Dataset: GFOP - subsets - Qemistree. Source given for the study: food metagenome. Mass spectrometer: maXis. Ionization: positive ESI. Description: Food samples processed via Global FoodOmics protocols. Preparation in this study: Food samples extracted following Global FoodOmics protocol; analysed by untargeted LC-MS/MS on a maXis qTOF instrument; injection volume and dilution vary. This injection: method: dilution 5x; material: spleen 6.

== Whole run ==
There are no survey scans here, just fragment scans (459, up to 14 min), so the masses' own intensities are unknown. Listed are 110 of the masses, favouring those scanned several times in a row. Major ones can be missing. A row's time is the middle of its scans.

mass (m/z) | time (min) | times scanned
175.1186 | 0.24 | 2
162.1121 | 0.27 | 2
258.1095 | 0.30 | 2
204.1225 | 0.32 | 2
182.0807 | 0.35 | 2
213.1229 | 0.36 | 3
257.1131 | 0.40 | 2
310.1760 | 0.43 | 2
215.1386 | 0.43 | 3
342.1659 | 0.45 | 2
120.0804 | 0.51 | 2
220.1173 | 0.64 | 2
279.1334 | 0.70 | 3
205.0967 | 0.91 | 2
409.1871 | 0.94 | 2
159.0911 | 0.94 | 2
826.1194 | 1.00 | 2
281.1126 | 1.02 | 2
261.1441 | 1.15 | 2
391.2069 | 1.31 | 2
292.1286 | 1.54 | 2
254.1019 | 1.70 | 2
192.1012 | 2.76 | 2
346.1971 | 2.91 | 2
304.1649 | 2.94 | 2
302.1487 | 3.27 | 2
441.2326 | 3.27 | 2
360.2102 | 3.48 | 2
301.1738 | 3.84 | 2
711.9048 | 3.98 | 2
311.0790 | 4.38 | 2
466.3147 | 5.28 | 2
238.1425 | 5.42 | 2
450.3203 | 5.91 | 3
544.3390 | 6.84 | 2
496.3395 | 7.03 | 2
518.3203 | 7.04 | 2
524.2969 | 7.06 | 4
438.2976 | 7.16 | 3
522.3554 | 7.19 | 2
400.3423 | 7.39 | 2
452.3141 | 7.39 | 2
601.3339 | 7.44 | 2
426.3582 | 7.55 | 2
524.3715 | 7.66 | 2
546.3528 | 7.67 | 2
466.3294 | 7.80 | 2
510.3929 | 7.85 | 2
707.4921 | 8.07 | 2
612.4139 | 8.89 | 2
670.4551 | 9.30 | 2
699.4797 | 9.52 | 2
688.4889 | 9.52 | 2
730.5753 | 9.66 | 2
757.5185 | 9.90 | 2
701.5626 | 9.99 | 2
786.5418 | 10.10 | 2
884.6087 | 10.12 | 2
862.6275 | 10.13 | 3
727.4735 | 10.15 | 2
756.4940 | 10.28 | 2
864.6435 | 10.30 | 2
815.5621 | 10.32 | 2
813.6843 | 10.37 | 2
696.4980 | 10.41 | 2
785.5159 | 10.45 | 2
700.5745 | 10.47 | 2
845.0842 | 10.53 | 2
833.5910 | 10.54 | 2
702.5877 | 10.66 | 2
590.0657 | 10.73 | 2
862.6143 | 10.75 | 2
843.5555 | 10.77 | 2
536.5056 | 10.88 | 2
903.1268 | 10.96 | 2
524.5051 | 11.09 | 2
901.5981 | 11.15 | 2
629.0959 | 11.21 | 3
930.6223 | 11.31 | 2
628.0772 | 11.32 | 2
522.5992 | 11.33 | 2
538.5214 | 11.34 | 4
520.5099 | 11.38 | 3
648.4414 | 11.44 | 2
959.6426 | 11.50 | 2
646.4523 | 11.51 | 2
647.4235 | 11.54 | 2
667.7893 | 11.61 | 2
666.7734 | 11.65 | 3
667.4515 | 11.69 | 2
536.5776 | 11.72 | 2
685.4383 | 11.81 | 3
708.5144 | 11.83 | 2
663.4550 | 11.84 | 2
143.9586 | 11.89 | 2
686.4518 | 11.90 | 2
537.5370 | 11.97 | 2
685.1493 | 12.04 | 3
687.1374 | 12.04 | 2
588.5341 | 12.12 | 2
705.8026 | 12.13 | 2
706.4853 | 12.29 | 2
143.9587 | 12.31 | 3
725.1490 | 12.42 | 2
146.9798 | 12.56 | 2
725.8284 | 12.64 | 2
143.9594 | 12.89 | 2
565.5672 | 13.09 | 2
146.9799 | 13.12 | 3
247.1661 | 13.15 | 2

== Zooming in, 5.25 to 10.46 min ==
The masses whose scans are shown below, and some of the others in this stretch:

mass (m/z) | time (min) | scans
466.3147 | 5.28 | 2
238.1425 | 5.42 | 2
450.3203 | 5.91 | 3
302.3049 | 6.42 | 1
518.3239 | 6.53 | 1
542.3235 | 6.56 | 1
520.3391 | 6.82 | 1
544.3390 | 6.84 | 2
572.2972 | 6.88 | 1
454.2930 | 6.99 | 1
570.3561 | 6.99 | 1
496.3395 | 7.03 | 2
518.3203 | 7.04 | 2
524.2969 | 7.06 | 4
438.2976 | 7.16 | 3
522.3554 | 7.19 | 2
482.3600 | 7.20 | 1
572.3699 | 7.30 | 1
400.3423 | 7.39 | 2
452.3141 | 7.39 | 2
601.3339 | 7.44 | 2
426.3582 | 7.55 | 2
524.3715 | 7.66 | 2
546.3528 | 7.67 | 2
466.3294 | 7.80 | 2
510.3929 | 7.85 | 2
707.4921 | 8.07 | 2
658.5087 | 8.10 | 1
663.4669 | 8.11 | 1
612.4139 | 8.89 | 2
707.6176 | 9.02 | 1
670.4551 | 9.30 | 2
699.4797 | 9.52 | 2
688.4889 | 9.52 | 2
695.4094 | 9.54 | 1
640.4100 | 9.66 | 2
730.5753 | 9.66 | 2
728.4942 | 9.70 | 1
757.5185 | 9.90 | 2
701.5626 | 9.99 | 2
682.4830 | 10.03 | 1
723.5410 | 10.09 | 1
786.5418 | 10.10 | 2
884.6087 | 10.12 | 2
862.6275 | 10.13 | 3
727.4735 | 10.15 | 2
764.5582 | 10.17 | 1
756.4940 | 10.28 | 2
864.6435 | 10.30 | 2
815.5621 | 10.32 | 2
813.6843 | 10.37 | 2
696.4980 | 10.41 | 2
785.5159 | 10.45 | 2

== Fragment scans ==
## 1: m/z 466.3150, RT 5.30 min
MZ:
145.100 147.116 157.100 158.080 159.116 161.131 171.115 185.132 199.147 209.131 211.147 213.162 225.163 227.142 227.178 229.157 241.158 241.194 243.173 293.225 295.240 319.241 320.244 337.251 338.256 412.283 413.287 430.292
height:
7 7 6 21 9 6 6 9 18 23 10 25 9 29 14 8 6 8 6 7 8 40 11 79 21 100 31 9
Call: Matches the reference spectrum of glycocholic acid. Formula C26H43NO6, ion [M+H]+, structure CC(CCC(=O)NCC(=O)O)C1CCC2C3C(O)CC4CC(O)CCC4(C)C3CC(O)C12C. Ambiguous: glycohyocholic acid (CC(CCC(=O)NCC(=O)O)C1CCC2C3C(O)C(O)C4CC(O)CCC4(C)C3CCC12C) fits too. Belongs to Lipids and lipid-like molecules / Steroids and steroid derivatives.
Peak formulas, by exact mass:
- 412.283 C26H38NO3+ (3 H2O lost)
- 337.251 C24H33O+
- 319.241 C24H31+
- 243.173 C17H23O+
- 241.194 C18H25+
- 241.158 C17H21O+
- 229.157 C16H21O+
- 227.178 C17H23+
- 227.142 C16H19O+
- 225.163 C17H21+
- 213.162 C16H21+
- 211.147 C16H19+
- 209.131 C16H17+
- 199.147 C15H19+
- 185.132 C14H17+
- 171.115 C13H15+
- 161.131 C12H17+
- 159.116 C12H15+
- 158.080 C7H12NO3+
- 157.100 C12H13+
- 147.116 C11H15+
- 145.100 C11H13+

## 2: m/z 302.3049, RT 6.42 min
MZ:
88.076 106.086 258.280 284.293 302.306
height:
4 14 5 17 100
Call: Ion formula C18H40NO2+; adduct and structure open.
Peak formulas, by exact mass:
- 302.306 C18H40NO2+ (precursor)
- 284.293 C18H38NO+ (H2O lost)
- 258.280 C16H36NO+ (C2H4O lost)

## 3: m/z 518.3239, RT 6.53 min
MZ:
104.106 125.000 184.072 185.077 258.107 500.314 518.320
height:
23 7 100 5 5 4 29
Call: [M+H]+ of LPC 18:3, C26H48NO7P (rule-based lipid annotation).
Peak formulas, by exact mass:
- 518.320 C26H49NO7P+ (precursor)
- 500.314 C26H47NO6P+ (H2O lost)
- 184.072 C5H15NO4P+
- 125.000 C2H6O4P+
- 104.106 C5H14NO+

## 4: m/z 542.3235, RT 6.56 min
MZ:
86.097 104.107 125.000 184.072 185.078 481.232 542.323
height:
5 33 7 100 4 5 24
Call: Fragments are those of a lysophosphatidylcholine. Mass fits LPC 20:5, C28H48NO7P, as [M+H]+.
Peak formulas, by exact mass:
- 542.323 C28H49NO7P+ (precursor)
- 184.072 C5H15NO4P+
- 125.000 C2H6O4P+
- 104.107 C5H14NO+
- 86.097 C5H12N+

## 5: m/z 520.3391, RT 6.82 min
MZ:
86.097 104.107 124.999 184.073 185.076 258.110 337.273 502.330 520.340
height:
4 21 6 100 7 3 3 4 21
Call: [M+H]+ of LPC 18:2, C26H50NO7P (rule-based lipid annotation).
Peak formulas, by exact mass:
- 520.340 C26H51NO7P+ (precursor)
- 502.330 C26H49NO6P+ (H2O lost)
- 184.073 C5H15NO4P+
- 124.999 C2H6O4P+
- 104.107 C5H14NO+

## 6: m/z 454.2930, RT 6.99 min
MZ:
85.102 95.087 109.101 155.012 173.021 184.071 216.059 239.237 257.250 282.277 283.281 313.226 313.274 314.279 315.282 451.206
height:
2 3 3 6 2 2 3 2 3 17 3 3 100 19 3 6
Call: [M+H]+ of LPE 16:0, C21H44NO7P (rule-based lipid annotation).
Peak formulas, by exact mass:
- 313.274 C19H37O3+
- 282.277 C18H36NO+

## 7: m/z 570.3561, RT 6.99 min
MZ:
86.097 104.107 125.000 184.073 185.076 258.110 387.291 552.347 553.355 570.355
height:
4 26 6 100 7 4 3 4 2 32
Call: Lipid: LPC 22:5 (C30H52NO7P, [M+H]+). Double-bond position and branching are not determined.
Peak formulas, by exact mass:
- 570.355 C30H53NO7P+ (precursor)
- 552.347 C30H51NO6P+ (H2O lost)
- 184.073 C5H15NO4P+
- 125.000 C2H6O4P+
- 104.107 C5H14NO+
- 86.097 C5H12N+

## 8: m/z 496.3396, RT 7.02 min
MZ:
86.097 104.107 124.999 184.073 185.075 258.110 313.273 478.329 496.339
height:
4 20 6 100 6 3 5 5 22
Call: lysophosphatidylcholine; LPC 16:0; C24H50NO7P; [M+H]+. The spectrum gives chain length, not branching or attachment site.
Peak formulas, by exact mass:
- 496.339 C24H51NO7P+ (precursor)
- 478.329 C24H49NO6P+ (H2O lost)
- 313.273 C19H37O3+
- 184.073 C5H15NO4P+
- 124.999 C2H6O4P+
- 104.107 C5H14NO+

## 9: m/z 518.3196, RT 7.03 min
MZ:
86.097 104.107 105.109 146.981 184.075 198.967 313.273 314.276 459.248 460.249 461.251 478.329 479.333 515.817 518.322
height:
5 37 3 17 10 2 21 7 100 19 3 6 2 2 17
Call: Comes out with scan 8, and the two masses fit one molecule, C24H50NO7P, as [M+H]+ there and [M+Na]+ here. [M+Na]+ of C24H50NO7P. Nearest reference: LPC 16:0; the fit is partial. Branching and the place of the chain on the backbone are not determined. Belongs to lysophosphatidylcholine.
Peak formulas, by exact mass:
- 518.322 C24H50NNaO7P+ (precursor)
- 459.248 C21H41NaO7P+ (C3H9N lost)
- 313.273 C19H37O3+
- 146.981 C2H5NaO4P+
- 104.107 C5H14NO+
- 86.097 C5H12N+

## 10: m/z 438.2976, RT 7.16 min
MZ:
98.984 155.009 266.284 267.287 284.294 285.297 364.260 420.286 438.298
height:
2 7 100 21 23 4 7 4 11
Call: LPE O-16:1, C21H44NO6P, [M+H]+ (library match). The chain is known only by its carbons and double bonds. Class: ether lysophosphatidylethanolamine.
Peak formulas, by exact mass:
- 438.298 C21H45NO6P+ (precursor)
- 420.286 C21H43NO5P+ (H2O lost)
- 364.260 C18H39NO4P+ (C3H6O2 lost)
- 284.294 C18H38NO+
- 266.284 C18H36N+
- 155.009 C3H8O5P+
- 98.984 H4O4P+

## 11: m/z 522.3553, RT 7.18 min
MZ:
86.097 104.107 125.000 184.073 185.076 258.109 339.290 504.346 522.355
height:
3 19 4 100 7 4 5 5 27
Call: Fragments are those of a lysophosphatidylcholine. Mass fits LPC 18:1, C26H52NO7P, as [M+H]+.
Peak formulas, by exact mass:
- 522.355 C26H53NO7P+ (precursor)
- 504.346 C26H51NO6P+ (H2O lost)
- 339.290 C21H39O3+
- 184.073 C5H15NO4P+
- 125.000 C2H6O4P+
- 104.107 C5H14NO+

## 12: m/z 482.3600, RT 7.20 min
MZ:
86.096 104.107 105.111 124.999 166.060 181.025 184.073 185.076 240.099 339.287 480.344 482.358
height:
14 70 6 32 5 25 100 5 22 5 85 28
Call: Level 3: C24H52NO6P | [M+H]+ | LPC O-16:0 or isomer. Branching and the place of the chain on the backbone are not determined. Compound class: ether lysophosphatidylcholine.
Peak formulas, by exact mass:
- 482.358 C24H53NO6P+ (precursor)
- 240.099 C8H19NO5P+
- 184.073 C5H15NO4P+
- 181.025 C5H10O5P+
- 124.999 C2H6O4P+
- 104.107 C5H14NO+

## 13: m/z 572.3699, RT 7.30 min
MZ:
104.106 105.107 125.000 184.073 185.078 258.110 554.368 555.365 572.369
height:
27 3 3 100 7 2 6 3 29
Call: LPC 22:4, C30H54NO7P, [M+H]+; lysophosphatidylcholine by its class-specific fragments.
Peak formulas, by exact mass:
- 572.369 C30H55NO7P+ (precursor)
- 184.073 C5H15NO4P+
- 104.106 C5H14NO+

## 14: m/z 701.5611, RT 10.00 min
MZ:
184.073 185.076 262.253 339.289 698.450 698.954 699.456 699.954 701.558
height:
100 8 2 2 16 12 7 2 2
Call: Lipid: SM 34:2;O2 (C39H77N2O6P, [M+H]+).
Peak formulas, by exact mass:
- 701.558 C39H78N2O6P+ (precursor)
- 184.073 C5H15NO4P+

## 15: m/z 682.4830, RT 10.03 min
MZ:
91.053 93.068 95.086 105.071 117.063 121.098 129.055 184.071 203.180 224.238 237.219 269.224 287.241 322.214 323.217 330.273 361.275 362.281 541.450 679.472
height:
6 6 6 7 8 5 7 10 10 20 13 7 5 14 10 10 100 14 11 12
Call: C38H69NO7P+; most likely C38H68NO7P as [M+H]+. No structure assigned. Likely class: Glycerophospholipids.
Peak formulas, by exact mass:
- 361.275 C23H37O3+
- 269.224 C20H29+
- 237.219 C16H29O+
- 224.238 C15H30N+
- 203.180 C15H23+
- 184.071 C5H15NO4P+
- 129.055 C6H9O3+
- 95.086 C7H11+
- 91.053 C7H7+

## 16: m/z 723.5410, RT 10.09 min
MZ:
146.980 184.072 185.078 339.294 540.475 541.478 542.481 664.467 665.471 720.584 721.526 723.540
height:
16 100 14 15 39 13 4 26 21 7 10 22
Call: Ion formula C39H77N2NaO6P+; adduct and structure open. Likely class: Sphingolipids.
Peak formulas, by exact mass:
- 723.540 C39H77N2NaO6P+ (precursor)
- 664.467 C36H68NNaO6P+ (C3H9N lost)

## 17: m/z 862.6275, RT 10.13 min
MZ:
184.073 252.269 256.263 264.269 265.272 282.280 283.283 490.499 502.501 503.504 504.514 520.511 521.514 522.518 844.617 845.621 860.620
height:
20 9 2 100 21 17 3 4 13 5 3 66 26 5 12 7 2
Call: C46H87NO13, seen as [M+H]+: Hex2Cer 18:1;O2/16:0. Compound class: dihexosylceramide.
Peak formulas, by exact mass:
- 844.617 C46H86NO12+ (H2O lost)
- 520.511 C34H66NO2+
- 504.514 C34H66NO+
- 502.501 C34H64NO+
- 490.499 C33H64NO+
- 282.280 C18H36NO+
- 264.269 C18H34N+
- 256.263 C16H34NO+
- 252.269 C17H34N+

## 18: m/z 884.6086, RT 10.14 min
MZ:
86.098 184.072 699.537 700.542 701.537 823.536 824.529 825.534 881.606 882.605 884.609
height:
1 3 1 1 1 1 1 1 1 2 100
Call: Comes out with scan 17, and the two masses fit one molecule, C46H87NO13, as [M+H]+ there and [M+Na]+ here. Without that clue: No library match. Formula: undetermined. Mass differences fit C3H9N to 825.534. Fragments with one fitting formula: 86.098 C5H12N+.

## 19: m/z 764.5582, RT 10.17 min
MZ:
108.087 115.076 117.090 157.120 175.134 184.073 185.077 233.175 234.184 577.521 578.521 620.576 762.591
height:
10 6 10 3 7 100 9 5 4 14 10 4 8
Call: Lipid: PC O-36:6 (C44H78NO7P, [M+H]+).
Peak formulas, by exact mass:
- 620.576 C43H74NO+
- 578.521 C33H73NO4P+
- 234.184 C15H24NO+
- 233.175 C12H25O4+
- 184.073 C5H15NO4P+
- 117.090 C6H13O2+
- 115.076 C6H11O2+

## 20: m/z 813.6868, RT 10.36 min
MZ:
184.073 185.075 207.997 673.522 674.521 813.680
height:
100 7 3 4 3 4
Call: SM 42:2;O2, C47H93N2O6P, [M+H]+; sphingomyelin by its class-specific fragments.
Peak formulas, by exact mass:
- 813.680 C47H94N2O6P+ (precursor)
- 673.522 C37H74N2O6P+
- 184.073 C5H15NO4P+

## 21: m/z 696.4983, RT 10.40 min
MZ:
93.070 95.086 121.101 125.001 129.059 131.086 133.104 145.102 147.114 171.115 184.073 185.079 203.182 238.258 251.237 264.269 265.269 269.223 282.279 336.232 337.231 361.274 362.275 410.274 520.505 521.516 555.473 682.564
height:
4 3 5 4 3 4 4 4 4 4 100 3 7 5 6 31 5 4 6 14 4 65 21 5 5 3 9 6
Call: Best ion formula, uncertain: C39H71NO7P+. Likely class: Glycerophospholipids.
Peak formulas, by exact mass:
- 555.473 C37H63O3+
- 520.505 C34H66NO2+
- 361.274 C23H37O3+
- 336.232 C23H30NO+
- 282.279 C18H36NO+
- 264.269 C18H34N+
- 251.237 C17H31O+
- 184.073 C5H15NO4P+
- 145.102 C11H13+
- 121.101 C9H13+
- 93.070 C7H9+

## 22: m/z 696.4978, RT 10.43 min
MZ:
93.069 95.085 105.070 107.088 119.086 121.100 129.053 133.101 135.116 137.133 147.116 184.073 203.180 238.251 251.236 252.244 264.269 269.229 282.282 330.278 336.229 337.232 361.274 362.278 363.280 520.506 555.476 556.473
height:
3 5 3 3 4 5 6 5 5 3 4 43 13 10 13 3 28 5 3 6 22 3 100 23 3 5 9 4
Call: Ion formula C39H71NO7P+; adduct and structure open. Likely class: Glycerophospholipids.
Peak formulas, by exact mass:
- 555.476 C37H63O3+
- 520.506 C34H66NO2+
- 361.274 C23H37O3+
- 330.278 C22H36NO+
- 264.269 C18H34N+
- 251.236 C17H31O+
- 238.251 C16H32N+
- 203.180 C15H23+
- 184.073 C5H15NO4P+
- 135.116 C10H15+
- 133.101 C10H13+
- 129.053 C6H9O3+
- 121.100 C9H13+
- 95.085 C7H11+

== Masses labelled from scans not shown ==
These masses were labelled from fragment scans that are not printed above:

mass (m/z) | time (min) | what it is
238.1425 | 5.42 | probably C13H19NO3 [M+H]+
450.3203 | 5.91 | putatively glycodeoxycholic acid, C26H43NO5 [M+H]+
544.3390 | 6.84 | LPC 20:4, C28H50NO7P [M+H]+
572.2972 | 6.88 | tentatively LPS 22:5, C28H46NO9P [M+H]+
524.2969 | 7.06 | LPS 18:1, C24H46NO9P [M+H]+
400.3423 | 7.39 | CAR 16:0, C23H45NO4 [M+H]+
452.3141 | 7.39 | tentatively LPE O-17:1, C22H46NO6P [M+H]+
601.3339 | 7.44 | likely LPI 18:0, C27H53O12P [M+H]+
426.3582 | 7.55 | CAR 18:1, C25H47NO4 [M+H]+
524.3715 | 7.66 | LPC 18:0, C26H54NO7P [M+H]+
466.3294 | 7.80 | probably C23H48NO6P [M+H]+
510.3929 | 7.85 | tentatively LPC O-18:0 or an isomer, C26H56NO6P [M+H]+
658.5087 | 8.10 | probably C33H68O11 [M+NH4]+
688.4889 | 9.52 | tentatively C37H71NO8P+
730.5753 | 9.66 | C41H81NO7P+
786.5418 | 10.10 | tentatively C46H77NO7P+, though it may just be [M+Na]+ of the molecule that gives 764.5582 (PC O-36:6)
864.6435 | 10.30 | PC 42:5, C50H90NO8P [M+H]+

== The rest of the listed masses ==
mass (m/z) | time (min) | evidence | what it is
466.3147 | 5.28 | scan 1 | putatively glycocholic acid or an isomer, C26H43NO6 [M+H]+
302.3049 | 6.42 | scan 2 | C18H40NO2+
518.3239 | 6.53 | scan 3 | LPC 18:3, C26H48NO7P [M+H]+
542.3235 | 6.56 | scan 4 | LPC 20:5, C28H48NO7P [M+H]+
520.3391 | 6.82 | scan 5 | LPC 18:2, C26H50NO7P [M+H]+
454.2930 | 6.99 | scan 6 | LPE 16:0, C21H44NO7P [M+H]+
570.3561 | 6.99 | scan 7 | LPC 22:5, C30H52NO7P [M+H]+
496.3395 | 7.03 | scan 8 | LPC 16:0, C24H50NO7P [M+H]+
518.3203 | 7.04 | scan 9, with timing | probably [M+Na]+ of the molecule that gives 496.3395 (LPC 16:0)
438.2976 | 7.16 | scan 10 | putatively LPE O-16:1, C21H44NO6P [M+H]+
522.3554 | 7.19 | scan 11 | LPC 18:1, C26H52NO7P [M+H]+
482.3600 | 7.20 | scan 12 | tentatively LPC O-16:0 or an isomer, C24H52NO6P [M+H]+
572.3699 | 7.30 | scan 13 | LPC 22:4, C30H54NO7P [M+H]+
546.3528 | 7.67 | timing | probably [M+Na]+ of the molecule that gives 524.3715 (LPC 18:0)
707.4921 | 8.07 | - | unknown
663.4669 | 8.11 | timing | probably [M+Na]+ of the molecule that gives 658.5087 (C33H68O11)
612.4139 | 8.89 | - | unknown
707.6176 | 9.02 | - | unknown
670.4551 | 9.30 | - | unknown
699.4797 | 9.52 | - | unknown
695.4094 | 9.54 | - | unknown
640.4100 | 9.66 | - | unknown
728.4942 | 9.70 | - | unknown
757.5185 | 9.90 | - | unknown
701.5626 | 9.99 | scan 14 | SM 34:2;O2, C39H77N2O6P [M+H]+
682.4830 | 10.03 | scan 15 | probably C38H68NO7P [M+H]+
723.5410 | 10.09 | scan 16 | C39H77N2NaO6P+
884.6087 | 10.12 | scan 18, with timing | probably [M+Na]+ of the molecule that gives 862.6275 (putatively Hex2Cer 18:1;O2/16:0)
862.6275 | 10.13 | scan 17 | putatively Hex2Cer 18:1;O2/16:0, C46H87NO13 [M+H]+
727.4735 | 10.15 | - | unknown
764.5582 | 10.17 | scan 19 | PC O-36:6, C44H78NO7P [M+H]+
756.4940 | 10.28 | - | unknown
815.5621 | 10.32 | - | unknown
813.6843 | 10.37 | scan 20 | SM 42:2;O2, C47H93N2O6P [M+H]+
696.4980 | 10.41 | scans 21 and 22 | tentatively C39H71NO7P+
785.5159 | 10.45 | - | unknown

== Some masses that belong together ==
- At 7.03 min, 2 masses probably come from one molecule, LPC 16:0 (C24H50NO7P): 496.3395 [M+H]+ and 518.3203 [M+Na]+.
- At 7.66 min, 2 masses probably come from one molecule, LPC 18:0 (C26H54NO7P): 524.3715 [M+H]+ and 546.3528 [M+Na]+.
- At 8.10 min, 2 masses probably come from one molecule, C33H68O11: 658.5087 [M+NH4]+ and 663.4669 [M+Na]+.
- At 10.13 min, 2 masses probably come from one molecule, putatively Hex2Cer 18:1;O2/16:0 (C46H87NO13): 862.6275 [M+H]+ and 884.6087 [M+Na]+.